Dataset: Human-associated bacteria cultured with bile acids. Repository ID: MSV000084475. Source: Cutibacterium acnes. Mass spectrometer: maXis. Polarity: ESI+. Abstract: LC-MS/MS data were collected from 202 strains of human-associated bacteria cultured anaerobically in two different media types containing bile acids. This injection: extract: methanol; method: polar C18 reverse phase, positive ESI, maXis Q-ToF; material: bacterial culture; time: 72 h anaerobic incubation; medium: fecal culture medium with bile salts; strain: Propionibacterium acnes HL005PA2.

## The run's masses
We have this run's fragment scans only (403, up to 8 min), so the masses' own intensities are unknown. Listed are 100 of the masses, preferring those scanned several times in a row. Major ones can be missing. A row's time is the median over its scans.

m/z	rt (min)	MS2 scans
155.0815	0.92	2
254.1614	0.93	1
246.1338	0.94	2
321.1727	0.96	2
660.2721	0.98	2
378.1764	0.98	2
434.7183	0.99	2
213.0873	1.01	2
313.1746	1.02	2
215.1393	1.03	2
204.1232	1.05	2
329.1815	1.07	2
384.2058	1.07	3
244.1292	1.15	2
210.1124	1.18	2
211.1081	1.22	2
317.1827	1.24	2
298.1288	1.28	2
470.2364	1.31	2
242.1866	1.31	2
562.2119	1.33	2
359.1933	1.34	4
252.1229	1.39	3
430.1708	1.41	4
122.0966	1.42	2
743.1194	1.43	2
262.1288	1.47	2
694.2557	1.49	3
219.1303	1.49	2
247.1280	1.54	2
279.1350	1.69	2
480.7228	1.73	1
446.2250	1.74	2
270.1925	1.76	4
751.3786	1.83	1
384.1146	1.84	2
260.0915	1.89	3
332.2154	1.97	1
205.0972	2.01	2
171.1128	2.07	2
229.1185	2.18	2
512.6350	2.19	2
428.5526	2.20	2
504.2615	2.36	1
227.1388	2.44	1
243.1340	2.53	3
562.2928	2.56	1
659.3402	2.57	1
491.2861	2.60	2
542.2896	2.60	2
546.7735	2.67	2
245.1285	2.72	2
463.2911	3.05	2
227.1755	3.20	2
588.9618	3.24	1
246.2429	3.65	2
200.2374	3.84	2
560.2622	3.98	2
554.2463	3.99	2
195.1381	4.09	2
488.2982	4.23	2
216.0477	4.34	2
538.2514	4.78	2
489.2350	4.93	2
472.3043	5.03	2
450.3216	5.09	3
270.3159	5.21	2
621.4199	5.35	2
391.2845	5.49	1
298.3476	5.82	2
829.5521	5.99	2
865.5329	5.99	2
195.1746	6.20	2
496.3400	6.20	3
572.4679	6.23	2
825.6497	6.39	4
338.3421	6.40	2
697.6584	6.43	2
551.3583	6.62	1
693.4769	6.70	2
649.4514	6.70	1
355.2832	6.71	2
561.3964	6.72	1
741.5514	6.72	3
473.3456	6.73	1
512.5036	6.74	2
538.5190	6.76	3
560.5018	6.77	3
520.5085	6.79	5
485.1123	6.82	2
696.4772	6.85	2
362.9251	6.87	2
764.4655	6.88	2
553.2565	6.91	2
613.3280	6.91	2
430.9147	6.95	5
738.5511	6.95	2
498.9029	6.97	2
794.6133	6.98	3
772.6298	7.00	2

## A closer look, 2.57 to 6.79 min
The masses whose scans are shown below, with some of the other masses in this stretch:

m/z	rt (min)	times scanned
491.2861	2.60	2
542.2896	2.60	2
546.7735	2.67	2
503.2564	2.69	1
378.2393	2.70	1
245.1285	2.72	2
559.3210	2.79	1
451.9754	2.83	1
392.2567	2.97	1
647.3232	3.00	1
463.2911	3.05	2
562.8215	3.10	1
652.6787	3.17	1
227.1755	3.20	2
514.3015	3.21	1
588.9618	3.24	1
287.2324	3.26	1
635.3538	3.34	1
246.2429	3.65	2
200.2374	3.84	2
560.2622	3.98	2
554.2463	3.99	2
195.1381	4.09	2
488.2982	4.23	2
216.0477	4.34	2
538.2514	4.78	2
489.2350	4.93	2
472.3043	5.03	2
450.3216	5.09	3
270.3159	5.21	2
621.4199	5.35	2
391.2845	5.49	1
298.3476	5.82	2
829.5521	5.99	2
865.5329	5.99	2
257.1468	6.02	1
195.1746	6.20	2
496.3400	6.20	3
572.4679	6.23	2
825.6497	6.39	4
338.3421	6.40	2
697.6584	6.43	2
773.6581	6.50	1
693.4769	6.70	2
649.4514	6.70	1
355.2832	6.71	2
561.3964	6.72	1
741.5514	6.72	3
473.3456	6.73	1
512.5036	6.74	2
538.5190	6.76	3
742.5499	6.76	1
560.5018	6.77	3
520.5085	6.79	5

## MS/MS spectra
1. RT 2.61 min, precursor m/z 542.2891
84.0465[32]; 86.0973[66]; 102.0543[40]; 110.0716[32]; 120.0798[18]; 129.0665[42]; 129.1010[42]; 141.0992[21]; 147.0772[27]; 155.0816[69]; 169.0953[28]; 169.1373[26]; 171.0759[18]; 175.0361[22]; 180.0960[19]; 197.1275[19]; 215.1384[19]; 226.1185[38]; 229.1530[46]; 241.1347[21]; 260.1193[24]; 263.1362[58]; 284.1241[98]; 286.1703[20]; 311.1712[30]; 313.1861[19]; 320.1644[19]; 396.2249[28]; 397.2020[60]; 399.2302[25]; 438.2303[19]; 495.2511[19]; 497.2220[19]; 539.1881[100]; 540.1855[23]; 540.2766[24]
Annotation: By mass alone: 171.0759 C7H11N2O3+, 155.0816 C7H11N2O2+, 102.0543 C4H8NO2+, 86.0973 C5H12N+. Often a marker: 86.0973 (leucine or isoleucine immonium); isomers are possible.

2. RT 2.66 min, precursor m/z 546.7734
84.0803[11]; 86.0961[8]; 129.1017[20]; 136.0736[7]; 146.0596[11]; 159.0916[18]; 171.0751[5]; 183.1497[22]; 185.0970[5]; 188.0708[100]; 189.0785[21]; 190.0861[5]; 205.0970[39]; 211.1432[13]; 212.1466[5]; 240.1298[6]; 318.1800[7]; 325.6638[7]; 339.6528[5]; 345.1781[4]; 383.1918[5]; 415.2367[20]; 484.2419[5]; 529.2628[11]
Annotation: By mass alone: 159.0916 C10H11N2+, 86.0961 C5H12N+, 84.0803 C5H10N+. Often a marker: 159.0916 (tryptophan immonium); isomers are possible.

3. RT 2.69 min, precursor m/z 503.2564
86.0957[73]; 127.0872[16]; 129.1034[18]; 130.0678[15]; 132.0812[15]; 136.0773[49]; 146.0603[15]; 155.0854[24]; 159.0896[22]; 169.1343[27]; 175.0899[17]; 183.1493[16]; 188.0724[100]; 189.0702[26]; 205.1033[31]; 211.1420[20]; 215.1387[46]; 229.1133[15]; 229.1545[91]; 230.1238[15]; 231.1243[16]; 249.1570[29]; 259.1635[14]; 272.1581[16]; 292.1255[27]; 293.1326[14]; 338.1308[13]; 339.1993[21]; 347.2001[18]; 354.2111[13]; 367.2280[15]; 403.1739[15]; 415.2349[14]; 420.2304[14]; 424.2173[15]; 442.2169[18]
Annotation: By mass alone: 169.1343 C9H17N2O+, 155.0854 C12H11+, 132.0812 C9H10N+, 127.0872 C6H11N2O+, 86.0957 C5H12N+. Often a marker: 86.0957 (leucine or isoleucine immonium); isomers are possible.

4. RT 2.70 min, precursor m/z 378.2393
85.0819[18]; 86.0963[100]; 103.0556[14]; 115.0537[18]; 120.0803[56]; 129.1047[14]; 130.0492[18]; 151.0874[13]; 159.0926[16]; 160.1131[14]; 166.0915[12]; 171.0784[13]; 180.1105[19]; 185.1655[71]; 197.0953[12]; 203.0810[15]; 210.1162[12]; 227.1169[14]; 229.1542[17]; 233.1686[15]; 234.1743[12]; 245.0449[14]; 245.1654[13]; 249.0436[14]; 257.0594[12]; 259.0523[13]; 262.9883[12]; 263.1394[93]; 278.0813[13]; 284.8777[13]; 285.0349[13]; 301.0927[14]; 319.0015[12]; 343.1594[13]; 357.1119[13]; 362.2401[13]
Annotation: Ion formula probably C20H32N3O4+.
Structure candidates for C20H31N3O4 [M+H]+, most likely first: Val-Ile-Phe, CCC(C)C(NC(=O)C(N)C(C)C)C(=O)NC(Cc1ccccc1)C(=O)O (0.07); Ile-Val-Phe, CCC(C)C(N)C(=O)NC(C(=O)NC(Cc1ccccc1)C(=O)O)C(C)C (0.07); Leu-Val-Phe, CC(C)CC(N)C(=O)NC(C(=O)NC(Cc1ccccc1)C(=O)O)C(C)C (0.04); none of these (0.82)
Fragment ions: 263.1394: C14H19N2O3+ (C6H13NO lost); 245.1654: C15H21N2O+ (C5H11NO3 lost); 229.1542: C11H21N2O3+ (C9H11NO lost); 203.0810: C11H11N2O2+ (C9H21NO2 lost); 197.0953: C14H13O+; 185.1655: C10H21N2O+ (C10H11NO3 lost); 171.0784: C10H9N3+•; 151.0874: C8H11N2O+; 130.0492: C5H8NO3+; 120.0803: C8H10N+; 115.0537: C9H7+; 86.0963: C5H12N+

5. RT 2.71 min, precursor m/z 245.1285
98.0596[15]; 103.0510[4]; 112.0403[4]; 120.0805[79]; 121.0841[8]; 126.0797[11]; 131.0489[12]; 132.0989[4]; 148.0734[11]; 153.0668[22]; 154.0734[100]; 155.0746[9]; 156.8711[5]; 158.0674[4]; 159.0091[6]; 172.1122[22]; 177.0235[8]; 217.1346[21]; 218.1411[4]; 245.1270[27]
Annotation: Likely cyclo(L-Phe-D-Pro), O=C1NC(Cc2ccccc2)C(=O)N2CCCC12 or a close isomer (C14H16N2O2, [M+H]+). Likely class: Carboxylic acids and derivatives.
Fragment ions: 245.1270: C14H17N2O2+ precursor; 217.1346: C13H17N2O+ (CO lost); 172.1122: C12H14N+ (C2H3NO2 lost); 154.0734: C7H10N2O2+•; 131.0489: C9H7O+ (C5H10N2O lost); 120.0805: C8H10N+ (C6H7NO2 lost); 103.0510: C3H7N2O2+ (C11H10 lost); 98.0596: C5H8NO+ (C9H9NO lost)

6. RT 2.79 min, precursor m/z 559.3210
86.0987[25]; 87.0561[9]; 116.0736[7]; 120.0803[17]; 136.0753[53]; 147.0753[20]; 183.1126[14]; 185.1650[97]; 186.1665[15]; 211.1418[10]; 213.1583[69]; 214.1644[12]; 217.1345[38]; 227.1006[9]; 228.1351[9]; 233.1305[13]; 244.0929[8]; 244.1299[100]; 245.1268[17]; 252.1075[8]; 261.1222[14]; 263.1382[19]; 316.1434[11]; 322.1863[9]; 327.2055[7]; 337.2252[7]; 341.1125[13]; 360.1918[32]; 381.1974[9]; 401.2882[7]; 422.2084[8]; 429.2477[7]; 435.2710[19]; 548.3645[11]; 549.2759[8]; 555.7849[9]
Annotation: By mass alone: 120.0803 C8H10N+, 87.0561 C3H7N2O+. Often a marker: 120.0803 (phenylalanine immonium); isomers are possible.

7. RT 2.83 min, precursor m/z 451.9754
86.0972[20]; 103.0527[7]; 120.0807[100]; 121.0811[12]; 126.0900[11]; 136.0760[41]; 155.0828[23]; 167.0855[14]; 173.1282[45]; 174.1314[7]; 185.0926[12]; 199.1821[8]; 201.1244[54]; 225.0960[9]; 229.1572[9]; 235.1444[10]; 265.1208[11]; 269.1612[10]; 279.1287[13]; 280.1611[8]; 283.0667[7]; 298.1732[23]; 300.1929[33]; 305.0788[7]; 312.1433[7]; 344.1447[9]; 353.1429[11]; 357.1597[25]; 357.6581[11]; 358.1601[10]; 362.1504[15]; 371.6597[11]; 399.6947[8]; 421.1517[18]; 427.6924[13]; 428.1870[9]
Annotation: By mass alone: 136.0760 C8H10NO+, 120.0807 C8H10N+, 86.0972 C5H12N+. Often a marker: 136.0760 (tyrosine immonium), 120.0807 (phenylalanine immonium), 86.0972 (leucine or isoleucine immonium); isomers are possible.

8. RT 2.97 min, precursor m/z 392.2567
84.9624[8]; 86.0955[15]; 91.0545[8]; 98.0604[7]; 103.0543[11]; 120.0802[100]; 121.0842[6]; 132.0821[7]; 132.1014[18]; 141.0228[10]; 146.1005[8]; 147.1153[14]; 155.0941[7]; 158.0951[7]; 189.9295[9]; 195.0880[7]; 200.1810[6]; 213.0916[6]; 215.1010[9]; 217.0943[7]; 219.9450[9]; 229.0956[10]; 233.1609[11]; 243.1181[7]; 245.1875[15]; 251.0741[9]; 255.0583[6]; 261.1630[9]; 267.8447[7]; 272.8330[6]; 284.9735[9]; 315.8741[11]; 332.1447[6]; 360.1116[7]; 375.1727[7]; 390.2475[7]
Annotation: Ion formula C21H34N3O4+; adduct and structure open. A better scan would help confirm this.
Structure candidates for C21H33N3O4 [M+H]+, most likely first: Leu-Phe-Leu, CC(C)CC(N)C(=O)NC(Cc1ccccc1)C(=O)NC(CC(C)C)C(=O)O (0.13); Ile-Phe-Leu, CCC(C)C(N)C(=O)NC(Cc1ccccc1)C(=O)NC(CC(C)C)C(=O)O (0.07); Phe-Leu-Leu, CC(C)CC(NC(=O)C(CC(C)C)NC(=O)C(N)Cc1ccccc1)C(=O)O (0.05); Leu-Phe-Ile, CCC(C)C(NC(=O)C(Cc1ccccc1)NC(=O)C(N)CC(C)C)C(=O)O (0.04); Phe-Leu-Ile, CCC(C)C(NC(=O)C(CC(C)C)NC(=O)C(N)Cc1ccccc1)C(=O)O (0.04); none of these (0.67)
Fragment ions: 261.1630: C20H21+; 245.1875: C15H23N3+•; 213.0916: C14H13O2+; 132.1014: C6H14NO2+; 120.0802: C8H10N+; 103.0543: C8H7+; 98.0604: C5H8NO+; 91.0545: C7H7+; 86.0955: C5H12N+

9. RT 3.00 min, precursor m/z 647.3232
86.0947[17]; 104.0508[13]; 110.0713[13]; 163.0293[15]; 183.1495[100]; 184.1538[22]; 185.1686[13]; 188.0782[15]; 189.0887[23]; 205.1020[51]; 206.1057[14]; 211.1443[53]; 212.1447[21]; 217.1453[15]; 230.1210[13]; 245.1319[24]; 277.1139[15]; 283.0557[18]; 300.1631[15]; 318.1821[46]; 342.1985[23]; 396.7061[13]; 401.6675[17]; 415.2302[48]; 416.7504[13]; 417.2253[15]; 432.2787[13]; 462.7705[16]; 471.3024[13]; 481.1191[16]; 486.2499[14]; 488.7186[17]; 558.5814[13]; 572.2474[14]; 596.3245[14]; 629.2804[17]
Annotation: Likely formula C31H46N6O7S ([M+H]+, ion C31H47N6O7S+). A better scan would help confirm this.
Fragment ions: 318.1821: C17H24N3O3+; 300.1631: C15H26NO3S+; 277.1139: C9H17N4O6+; 230.1210: C11H20NO2S+; 217.1453: C12H17N4+; 211.1443: C11H19N2O2+; 205.1020: C16H13+; 189.0887: C8H9N6+; 188.0782: C5H10N5O3+; 183.1495: C10H19N2O+; 110.0713: C5H8N3+

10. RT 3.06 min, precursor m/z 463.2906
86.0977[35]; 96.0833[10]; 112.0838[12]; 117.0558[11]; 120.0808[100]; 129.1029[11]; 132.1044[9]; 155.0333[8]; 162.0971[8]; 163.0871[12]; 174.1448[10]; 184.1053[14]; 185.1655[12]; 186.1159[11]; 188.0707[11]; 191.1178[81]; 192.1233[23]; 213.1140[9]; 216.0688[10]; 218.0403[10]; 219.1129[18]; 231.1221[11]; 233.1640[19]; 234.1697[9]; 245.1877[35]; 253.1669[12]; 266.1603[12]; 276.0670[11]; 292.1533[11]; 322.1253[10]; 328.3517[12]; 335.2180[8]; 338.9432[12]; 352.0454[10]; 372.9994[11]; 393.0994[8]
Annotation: Ion formula probably C24H39N4O5+.
Fragment ions: 322.1253: C14H18N4O5+•; 292.1533: C16H22NO4+ (C8H17N3O lost); 253.1669: C12H21N4O2+; 245.1877: C15H23N3+•; 233.1640: C14H21N2O+; 231.1221: C11H19O5+; 219.1129: C12H15N2O2+; 216.0688: C15H8N2+•; 213.1140: C12H13N4+; 191.1178: C11H15N2O+; 188.0707: C11H10NO2+; 186.1159: C12H14N2+•; 185.1655: C10H21N2O+; 163.0871: C9H11N2O+; 155.0333: C7H7O4+; 129.1029: C6H13N2O+; 120.0808: C8H10N+

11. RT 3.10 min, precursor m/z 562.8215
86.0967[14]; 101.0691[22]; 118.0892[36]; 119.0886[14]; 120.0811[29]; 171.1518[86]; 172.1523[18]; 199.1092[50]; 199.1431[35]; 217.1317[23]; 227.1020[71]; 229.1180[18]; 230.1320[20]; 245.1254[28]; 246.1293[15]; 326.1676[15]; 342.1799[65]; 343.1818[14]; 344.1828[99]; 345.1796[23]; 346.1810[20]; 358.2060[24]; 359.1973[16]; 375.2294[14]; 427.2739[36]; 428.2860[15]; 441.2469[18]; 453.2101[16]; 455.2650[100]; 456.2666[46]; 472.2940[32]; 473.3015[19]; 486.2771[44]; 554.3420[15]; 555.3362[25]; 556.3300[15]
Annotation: By mass alone: 120.0811 C8H10N+, 86.0967 C5H12N+. Often a marker: 120.0811 (phenylalanine immonium); isomers are possible.

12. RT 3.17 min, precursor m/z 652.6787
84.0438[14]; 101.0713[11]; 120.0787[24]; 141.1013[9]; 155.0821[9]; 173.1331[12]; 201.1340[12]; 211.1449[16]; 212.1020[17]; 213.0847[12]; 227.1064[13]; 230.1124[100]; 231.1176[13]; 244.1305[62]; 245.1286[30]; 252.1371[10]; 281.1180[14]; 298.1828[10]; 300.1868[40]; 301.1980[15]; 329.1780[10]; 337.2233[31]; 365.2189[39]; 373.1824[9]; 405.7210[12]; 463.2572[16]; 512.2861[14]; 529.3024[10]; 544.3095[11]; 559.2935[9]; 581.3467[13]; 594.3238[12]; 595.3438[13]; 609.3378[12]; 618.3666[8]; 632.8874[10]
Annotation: By mass alone: 173.1331 C13H17+, 101.0713 C4H9N2O+, 84.0438 C4H6NO+.

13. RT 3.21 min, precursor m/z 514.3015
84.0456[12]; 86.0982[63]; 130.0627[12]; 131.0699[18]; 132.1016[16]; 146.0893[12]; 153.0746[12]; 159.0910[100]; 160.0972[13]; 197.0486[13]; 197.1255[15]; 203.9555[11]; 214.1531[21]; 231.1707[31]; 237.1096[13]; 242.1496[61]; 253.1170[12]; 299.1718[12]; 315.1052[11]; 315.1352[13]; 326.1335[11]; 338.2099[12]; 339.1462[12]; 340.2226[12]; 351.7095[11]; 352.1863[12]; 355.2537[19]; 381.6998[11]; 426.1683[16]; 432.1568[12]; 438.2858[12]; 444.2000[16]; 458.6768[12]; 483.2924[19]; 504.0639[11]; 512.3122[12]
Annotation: Ion formula probably C27H40N5O5+.
Fragment ions: 438.2858: C25H36N5O2+ (C2H4O3 lost); 352.1863: C17H26N3O5+ (C10H14N2 lost); 340.2226: C17H30N3O4+ (C10H10N2O lost); 339.1462: C18H19N4O3+ (C9H21NO2 lost); 315.1352: C17H19N2O4+ (C10H21N3O lost); 299.1718: C13H23N4O4+; 242.1496: C11H20N3O3+; 237.1096: C11H15N3O3+•; 231.1707: C11H23N2O3+; 197.1255: C5H17N4O4+; 159.0910: C10H11N2+; 132.1016: C6H14NO2+; 131.0699: C6H11O3+

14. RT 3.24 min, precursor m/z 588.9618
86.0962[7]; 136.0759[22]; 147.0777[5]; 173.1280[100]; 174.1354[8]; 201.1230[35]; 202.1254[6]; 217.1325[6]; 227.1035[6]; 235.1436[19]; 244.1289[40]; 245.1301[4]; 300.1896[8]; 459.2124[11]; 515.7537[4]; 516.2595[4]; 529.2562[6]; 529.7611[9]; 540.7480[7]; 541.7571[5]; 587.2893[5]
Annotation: By mass alone: 136.0759 C8H10NO+, 86.0962 C5H12N+. Often a marker: 136.0759 (tyrosine immonium); isomers are possible.

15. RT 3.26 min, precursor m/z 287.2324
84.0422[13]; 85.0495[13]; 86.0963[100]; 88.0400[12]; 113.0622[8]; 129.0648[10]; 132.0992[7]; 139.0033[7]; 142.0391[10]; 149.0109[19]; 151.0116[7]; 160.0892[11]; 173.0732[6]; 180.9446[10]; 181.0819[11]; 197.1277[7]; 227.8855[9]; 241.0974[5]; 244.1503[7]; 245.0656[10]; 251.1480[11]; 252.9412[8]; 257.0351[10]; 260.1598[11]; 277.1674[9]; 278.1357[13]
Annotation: Likely formula C15H30N2O3 ([M+H]+, ion C15H31N2O3+). Likely class: Carboxylic acids and derivatives. A better scan would help confirm this.
Structure candidates for C15H30N2O3 [M+H]+, most likely first: CCC(C)C(NC(=O)NC(C)CCCC(C)C)C(=O)O (0.08); 4-methyl-2-(octylcarbamoylamino)pentanoic acid, CCCCCCCCNC(=O)NC(CC(C)C)C(=O)O (0.03); 4-methyl-2-(octan-2-ylcarbamoylamino)pentanoic acid, CCCCCCC(C)NC(=O)NC(CC(C)C)C(=O)O (0.03); none of these (0.86)
Fragment ions: 129.0648: C5H9N2O2+ (C10H22O lost); 88.0400: C3H6NO2+ (C12H25NO lost); 86.0963: C5H12N+

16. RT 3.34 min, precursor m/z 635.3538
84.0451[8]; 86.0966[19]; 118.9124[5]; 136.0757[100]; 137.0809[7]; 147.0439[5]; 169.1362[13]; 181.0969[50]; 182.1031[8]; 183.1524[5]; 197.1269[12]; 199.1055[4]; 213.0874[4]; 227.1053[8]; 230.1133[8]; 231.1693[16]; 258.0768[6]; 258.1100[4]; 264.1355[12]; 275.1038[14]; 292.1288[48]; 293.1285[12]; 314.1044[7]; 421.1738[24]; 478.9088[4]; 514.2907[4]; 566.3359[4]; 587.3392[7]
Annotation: By mass alone: 86.0966 C5H12N+, 84.0451 C4H6NO+. Often a marker: 86.0966 (leucine or isoleucine immonium); isomers are possible.

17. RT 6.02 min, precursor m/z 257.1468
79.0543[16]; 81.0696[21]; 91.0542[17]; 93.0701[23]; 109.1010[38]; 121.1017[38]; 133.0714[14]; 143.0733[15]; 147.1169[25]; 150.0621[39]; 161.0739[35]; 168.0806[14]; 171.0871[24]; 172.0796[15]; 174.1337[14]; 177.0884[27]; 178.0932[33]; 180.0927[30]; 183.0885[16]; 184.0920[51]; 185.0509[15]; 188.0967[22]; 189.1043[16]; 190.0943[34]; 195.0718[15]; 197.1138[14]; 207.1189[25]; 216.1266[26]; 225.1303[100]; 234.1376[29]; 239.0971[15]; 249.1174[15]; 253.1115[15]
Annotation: Not annotated.

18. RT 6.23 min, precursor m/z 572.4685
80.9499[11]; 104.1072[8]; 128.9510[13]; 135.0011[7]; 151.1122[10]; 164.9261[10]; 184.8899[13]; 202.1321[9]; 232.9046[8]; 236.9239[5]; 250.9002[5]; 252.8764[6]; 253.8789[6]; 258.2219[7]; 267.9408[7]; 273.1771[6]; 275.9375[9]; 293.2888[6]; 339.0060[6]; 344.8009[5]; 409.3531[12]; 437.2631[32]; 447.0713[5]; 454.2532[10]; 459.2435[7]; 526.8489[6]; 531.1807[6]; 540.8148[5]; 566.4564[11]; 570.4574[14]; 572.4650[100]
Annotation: By mass alone: 151.1122 C10H15O+, 104.1072 C5H14NO+. Often a marker: 104.1072 (choline); isomers are possible.

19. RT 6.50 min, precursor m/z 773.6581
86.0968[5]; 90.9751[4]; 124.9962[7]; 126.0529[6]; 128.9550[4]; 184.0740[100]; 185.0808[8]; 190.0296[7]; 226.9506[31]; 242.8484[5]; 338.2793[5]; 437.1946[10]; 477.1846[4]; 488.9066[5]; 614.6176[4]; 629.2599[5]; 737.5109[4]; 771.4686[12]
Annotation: Likely the lipid SM 39:1;O2 (C44H89N2O6P, [M+H]+). A better scan would help confirm this.
Fragment ions: 184.0740: C5H15NO4P+; 86.0968: C5H12N+

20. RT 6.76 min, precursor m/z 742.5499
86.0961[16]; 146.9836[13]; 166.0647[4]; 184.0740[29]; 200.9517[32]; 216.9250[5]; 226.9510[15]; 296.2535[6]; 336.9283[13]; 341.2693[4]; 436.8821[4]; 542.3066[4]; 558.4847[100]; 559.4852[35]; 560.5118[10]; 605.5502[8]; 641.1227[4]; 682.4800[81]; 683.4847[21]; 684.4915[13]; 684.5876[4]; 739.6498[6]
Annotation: Ion formula probably C39H79N2NaO7P+. What was isolated is the M+1 isotope of that ion.

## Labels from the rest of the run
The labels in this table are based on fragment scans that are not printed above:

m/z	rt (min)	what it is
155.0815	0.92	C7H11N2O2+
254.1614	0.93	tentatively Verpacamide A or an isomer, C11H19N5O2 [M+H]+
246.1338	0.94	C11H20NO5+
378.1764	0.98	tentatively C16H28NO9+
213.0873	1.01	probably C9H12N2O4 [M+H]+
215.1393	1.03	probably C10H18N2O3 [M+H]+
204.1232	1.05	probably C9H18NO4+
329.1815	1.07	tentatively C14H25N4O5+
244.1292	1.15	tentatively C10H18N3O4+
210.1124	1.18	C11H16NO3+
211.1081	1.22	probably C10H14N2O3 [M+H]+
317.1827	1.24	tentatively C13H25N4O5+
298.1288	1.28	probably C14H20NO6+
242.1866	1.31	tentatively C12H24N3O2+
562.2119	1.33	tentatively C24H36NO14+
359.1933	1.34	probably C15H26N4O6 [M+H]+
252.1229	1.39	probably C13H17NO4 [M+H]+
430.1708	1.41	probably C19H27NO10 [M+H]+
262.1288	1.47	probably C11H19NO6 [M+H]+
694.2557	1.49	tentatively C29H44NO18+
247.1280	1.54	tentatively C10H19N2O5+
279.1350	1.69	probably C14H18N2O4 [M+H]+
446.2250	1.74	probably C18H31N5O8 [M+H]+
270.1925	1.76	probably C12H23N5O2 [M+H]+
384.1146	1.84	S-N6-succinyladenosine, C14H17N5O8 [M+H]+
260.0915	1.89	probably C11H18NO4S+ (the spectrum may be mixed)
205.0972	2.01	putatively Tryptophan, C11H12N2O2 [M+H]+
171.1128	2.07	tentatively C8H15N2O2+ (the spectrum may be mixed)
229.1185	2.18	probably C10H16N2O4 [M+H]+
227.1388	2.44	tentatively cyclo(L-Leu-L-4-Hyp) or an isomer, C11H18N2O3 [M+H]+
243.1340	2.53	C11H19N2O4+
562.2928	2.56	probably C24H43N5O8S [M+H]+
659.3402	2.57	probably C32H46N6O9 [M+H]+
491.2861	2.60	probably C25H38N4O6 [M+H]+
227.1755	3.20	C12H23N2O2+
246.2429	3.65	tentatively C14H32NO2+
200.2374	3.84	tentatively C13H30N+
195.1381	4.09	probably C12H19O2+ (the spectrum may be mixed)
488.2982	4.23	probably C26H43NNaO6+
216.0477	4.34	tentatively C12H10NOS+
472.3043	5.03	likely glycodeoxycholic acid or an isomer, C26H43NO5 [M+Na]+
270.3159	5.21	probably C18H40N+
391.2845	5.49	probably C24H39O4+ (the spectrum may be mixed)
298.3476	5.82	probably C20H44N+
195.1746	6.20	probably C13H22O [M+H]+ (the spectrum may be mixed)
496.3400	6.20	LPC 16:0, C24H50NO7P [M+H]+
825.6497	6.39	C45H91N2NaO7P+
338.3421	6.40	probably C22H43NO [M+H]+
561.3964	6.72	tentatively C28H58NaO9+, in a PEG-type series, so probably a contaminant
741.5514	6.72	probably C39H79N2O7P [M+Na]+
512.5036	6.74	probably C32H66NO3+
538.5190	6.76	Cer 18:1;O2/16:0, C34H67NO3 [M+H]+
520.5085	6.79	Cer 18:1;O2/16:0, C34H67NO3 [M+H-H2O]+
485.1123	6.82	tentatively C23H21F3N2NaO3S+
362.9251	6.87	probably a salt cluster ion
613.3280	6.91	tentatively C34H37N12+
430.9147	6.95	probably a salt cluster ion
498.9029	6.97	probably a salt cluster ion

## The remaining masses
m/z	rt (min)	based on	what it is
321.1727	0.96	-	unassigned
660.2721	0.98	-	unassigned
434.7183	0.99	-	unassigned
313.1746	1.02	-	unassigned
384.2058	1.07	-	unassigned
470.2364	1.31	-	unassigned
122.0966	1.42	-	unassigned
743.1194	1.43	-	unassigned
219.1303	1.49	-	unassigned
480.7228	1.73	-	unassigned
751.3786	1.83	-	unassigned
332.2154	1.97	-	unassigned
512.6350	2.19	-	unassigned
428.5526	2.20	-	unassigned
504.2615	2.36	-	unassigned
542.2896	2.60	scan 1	unassigned
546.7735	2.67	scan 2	unassigned
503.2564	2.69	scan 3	unassigned
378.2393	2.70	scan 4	tentatively C20H32N3O4+
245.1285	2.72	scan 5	likely cyclo(L-Phe-D-Pro) or an isomer, C14H16N2O2 [M+H]+
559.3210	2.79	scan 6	unassigned
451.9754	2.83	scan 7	unassigned
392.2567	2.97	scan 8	probably C21H34N3O4+
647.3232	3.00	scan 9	probably C31H46N6O7S [M+H]+
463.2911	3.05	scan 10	tentatively C24H39N4O5+
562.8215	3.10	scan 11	unassigned
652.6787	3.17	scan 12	unassigned
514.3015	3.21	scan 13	tentatively C27H40N5O5+
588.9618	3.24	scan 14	unassigned
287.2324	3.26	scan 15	probably C15H30N2O3 [M+H]+
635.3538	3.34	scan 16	unassigned
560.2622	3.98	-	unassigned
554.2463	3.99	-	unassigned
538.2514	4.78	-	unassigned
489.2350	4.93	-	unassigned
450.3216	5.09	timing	probably [M+H]+ of the molecule that gives 472.3043 (likely glycodeoxycholic acid or an isomer)
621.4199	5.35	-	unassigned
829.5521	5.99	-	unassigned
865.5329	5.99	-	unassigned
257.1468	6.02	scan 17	unassigned
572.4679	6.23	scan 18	unassigned
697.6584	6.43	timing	probably [2M+Na]+ of the molecule that gives 338.3421 (C22H43NO)
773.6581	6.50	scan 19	likely SM 39:1;O2, C44H89N2O6P [M+H]+
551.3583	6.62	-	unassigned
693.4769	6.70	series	probably a PEG-type polymer or detergent, in a series 44.026 Da apart in neutral mass
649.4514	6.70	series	probably a PEG-type polymer or detergent, in a series 44.026 Da apart in neutral mass
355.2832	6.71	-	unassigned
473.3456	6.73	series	probably a PEG-type polymer or detergent, in a series 44.026 Da apart in neutral mass
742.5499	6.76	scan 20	perhaps an isotope peak of C39H79N2NaO7P+
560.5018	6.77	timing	probably [M+Na]+ of the molecule that gives 538.5190 (Cer 18:1;O2/16:0)
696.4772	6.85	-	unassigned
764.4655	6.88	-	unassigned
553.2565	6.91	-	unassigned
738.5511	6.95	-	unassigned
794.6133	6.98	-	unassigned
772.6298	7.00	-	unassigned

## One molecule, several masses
- At 5.03 min, 2 masses probably come from one molecule, likely glycodeoxycholic acid or an isomer (C26H43NO5): 472.3043 [M+Na]+ and 450.3216 [M+H]+.
- At 6.40 min, 2 masses probably come from one molecule, C22H43NO: 338.3421 [M+H]+ and 697.6584 [2M+Na]+.
- At 6.76 min, 2 masses probably come from one molecule, Cer 18:1;O2/16:0 (C34H67NO3): 538.5190 [M+H]+ and 560.5018 [M+Na]+.